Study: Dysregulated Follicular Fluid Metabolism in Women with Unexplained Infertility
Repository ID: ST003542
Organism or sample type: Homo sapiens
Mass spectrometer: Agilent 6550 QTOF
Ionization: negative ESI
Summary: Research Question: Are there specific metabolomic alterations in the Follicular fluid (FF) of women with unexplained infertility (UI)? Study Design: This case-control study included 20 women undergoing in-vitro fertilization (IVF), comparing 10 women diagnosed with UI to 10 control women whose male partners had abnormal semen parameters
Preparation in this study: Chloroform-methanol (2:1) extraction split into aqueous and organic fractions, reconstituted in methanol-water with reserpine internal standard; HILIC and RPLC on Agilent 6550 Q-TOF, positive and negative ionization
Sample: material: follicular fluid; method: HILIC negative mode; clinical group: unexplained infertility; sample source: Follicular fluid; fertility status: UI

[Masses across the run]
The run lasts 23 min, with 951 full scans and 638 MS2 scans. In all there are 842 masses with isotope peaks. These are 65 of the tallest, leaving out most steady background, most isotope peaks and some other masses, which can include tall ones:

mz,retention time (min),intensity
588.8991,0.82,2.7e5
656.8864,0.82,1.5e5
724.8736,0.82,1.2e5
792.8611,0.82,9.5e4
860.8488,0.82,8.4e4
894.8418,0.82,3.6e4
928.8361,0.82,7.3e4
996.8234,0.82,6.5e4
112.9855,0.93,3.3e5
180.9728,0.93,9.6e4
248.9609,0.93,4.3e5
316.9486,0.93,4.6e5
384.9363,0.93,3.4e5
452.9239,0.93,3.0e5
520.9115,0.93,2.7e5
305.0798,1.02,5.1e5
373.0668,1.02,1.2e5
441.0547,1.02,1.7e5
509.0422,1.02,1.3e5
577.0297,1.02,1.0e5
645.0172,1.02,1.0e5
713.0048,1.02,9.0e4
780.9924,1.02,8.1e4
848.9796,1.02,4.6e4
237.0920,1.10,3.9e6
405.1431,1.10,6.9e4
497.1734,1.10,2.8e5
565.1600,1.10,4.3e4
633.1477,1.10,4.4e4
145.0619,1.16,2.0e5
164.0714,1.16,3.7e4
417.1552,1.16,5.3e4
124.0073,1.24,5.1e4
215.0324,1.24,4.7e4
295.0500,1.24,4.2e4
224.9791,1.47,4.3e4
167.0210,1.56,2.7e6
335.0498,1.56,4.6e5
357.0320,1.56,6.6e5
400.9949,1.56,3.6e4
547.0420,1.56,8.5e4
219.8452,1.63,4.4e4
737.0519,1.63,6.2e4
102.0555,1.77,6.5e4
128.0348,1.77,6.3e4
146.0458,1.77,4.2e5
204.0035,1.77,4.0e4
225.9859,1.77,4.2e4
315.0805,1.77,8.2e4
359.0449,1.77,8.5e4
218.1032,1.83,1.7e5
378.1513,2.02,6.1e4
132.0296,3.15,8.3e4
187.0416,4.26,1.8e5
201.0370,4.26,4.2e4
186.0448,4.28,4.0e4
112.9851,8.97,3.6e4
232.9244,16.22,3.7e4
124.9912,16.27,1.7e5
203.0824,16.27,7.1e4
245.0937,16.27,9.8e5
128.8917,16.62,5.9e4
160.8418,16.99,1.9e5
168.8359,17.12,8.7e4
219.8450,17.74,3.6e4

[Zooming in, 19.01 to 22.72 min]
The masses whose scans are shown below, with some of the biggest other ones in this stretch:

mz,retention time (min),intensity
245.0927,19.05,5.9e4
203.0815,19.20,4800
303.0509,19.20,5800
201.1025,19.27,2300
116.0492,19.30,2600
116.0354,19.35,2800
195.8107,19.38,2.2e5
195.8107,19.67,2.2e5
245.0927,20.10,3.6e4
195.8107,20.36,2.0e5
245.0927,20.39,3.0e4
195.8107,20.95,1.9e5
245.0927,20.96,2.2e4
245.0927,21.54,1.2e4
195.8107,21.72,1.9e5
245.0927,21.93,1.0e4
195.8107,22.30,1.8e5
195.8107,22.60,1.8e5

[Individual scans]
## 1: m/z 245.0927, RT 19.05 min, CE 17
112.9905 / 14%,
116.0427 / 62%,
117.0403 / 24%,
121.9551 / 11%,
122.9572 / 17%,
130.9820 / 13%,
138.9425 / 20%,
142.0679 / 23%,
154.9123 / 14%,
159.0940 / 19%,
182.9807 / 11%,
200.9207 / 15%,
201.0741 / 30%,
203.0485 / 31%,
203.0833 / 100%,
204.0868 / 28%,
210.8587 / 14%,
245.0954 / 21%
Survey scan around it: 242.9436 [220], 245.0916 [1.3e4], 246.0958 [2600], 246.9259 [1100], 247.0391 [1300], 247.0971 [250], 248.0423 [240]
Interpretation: The ion is C13H13N2O3-. This scan alone may not settle the call. Some main peaks are unassigned, so the spectrum may be mixed.

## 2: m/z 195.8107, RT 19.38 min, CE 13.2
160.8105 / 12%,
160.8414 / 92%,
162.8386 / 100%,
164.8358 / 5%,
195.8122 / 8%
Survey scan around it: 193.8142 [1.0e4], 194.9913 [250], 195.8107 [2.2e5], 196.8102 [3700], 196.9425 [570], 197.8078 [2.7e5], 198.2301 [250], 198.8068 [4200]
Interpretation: Reads as inorganic or metal-containing ion. Estimated probability 0.80.

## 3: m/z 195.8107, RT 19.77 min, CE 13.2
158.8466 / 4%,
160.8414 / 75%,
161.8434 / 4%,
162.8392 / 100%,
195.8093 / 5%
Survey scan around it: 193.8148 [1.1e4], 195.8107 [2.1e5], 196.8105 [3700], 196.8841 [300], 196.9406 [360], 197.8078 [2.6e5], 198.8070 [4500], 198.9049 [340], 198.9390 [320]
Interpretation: Reads as inorganic or metal-containing ion. Estimated probability 0.80.

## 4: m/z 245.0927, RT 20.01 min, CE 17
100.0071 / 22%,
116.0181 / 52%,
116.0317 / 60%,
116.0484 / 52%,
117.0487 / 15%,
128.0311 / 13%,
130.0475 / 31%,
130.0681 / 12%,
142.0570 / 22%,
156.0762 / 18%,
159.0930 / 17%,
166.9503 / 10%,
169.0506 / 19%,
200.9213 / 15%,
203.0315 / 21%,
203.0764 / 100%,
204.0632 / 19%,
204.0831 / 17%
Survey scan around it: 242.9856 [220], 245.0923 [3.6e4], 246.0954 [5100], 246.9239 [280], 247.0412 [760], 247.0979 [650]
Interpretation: The ion is C13H13N2O3-. This scan alone may not settle the call. Some main peaks are unassigned, so the spectrum may be mixed.

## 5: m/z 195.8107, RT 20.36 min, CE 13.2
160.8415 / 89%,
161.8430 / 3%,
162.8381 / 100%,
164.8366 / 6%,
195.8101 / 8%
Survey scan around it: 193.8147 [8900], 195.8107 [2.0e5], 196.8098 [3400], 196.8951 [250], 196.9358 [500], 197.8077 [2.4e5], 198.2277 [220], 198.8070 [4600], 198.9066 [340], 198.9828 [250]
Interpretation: Reads as inorganic or metal-containing ion. Estimated probability 0.80.

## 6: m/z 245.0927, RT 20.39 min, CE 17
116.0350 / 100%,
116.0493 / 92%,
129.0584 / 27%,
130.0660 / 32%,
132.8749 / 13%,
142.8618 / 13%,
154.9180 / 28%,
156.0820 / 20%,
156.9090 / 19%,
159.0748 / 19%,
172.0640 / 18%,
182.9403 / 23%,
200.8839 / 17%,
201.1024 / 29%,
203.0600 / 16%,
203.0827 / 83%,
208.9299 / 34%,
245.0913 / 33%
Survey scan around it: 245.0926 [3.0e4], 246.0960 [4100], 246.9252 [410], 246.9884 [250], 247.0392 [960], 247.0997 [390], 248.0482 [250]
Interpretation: The ion is C13H13N2O3-. This scan alone may not settle the call.

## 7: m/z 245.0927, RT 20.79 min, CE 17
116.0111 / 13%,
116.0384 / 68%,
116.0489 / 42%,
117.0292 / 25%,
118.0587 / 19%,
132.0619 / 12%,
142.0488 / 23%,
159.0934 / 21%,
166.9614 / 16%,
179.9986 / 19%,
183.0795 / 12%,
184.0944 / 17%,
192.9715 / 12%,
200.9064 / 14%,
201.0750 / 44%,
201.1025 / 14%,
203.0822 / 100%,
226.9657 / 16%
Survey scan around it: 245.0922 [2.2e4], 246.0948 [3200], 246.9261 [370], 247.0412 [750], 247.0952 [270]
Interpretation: Ion formula probably C13H13N2O3-. This scan alone may not settle the call.

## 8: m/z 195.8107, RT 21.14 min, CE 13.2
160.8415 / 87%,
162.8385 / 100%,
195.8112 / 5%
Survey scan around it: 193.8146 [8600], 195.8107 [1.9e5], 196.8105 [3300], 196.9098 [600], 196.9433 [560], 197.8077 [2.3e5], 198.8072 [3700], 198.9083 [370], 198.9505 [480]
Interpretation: Reads as inorganic or metal-containing ion. Estimated probability 0.80.

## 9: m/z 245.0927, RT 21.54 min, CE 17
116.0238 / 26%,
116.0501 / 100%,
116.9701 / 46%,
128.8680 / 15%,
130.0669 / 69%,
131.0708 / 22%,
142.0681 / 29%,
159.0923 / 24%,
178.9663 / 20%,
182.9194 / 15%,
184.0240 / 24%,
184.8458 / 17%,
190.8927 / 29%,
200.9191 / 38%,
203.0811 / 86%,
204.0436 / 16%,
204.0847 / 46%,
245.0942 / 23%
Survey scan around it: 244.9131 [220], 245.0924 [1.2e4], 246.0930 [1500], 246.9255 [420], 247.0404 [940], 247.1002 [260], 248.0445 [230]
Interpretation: Ion formula probably C13H13N2O3-. Some main peaks are unassigned, so the spectrum may be mixed.

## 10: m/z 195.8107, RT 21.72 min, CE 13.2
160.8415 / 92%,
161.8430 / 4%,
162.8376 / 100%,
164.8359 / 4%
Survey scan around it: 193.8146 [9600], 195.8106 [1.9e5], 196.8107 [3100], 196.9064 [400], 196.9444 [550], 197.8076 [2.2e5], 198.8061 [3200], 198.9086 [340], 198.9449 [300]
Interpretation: Reads as inorganic or metal-containing ion. Estimated probability 0.80.

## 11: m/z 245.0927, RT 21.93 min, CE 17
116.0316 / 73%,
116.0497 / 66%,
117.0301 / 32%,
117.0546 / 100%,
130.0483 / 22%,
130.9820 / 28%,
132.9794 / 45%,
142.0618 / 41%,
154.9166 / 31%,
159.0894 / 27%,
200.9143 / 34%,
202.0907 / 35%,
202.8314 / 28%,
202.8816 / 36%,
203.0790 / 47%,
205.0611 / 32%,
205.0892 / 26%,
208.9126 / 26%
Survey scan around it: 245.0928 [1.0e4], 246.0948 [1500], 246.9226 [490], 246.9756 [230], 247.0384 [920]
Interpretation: The ion is C13H13N2O3-. This scan alone may not settle the call. Some main peaks are unassigned, so the spectrum may be mixed.

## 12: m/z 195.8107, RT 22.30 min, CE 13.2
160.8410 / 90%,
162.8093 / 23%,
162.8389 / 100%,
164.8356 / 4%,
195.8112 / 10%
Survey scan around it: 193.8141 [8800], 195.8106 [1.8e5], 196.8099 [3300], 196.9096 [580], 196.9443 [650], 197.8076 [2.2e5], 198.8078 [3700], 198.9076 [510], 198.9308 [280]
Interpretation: Reads as inorganic or metal-containing ion. Estimated probability 0.80.

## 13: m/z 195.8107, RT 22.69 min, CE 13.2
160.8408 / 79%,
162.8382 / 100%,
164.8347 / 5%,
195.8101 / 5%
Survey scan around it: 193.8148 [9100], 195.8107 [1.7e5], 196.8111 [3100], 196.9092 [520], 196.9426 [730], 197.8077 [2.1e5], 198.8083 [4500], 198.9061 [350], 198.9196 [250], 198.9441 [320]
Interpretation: Reads as inorganic or metal-containing ion. Estimated probability 0.80.

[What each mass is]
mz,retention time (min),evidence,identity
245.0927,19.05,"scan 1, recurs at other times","probably C13H13N2O3- (the spectrum may be mixed) (perhaps background, or a peak's tail)"
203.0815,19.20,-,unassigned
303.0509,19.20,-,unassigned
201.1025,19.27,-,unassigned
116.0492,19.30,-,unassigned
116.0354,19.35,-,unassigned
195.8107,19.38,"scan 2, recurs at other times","probably an inorganic or metal-containing ion (perhaps background, or a peak's tail)"
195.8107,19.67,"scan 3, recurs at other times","probably an inorganic or metal-containing ion (perhaps background, or a peak's tail)"
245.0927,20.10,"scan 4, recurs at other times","probably C13H13N2O3- (the spectrum may be mixed) (perhaps background, or a peak's tail)"
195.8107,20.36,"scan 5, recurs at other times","probably an inorganic or metal-containing ion (perhaps background, or a peak's tail)"
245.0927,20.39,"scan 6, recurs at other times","probably C13H13N2O3- (perhaps background, or a peak's tail)"
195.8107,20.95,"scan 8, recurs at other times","probably an inorganic or metal-containing ion (perhaps background, or a peak's tail)"
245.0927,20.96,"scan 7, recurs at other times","tentatively C13H13N2O3- (perhaps background, or a peak's tail)"
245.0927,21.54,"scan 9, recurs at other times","tentatively C13H13N2O3- (the spectrum may be mixed) (perhaps background, or a peak's tail)"
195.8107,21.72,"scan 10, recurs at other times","probably an inorganic or metal-containing ion (perhaps background, or a peak's tail)"
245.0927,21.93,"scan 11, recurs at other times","probably C13H13N2O3- (the spectrum may be mixed) (perhaps background, or a peak's tail)"
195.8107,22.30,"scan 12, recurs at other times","probably an inorganic or metal-containing ion (perhaps background, or a peak's tail)"
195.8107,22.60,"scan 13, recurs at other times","probably an inorganic or metal-containing ion (perhaps background, or a peak's tail)"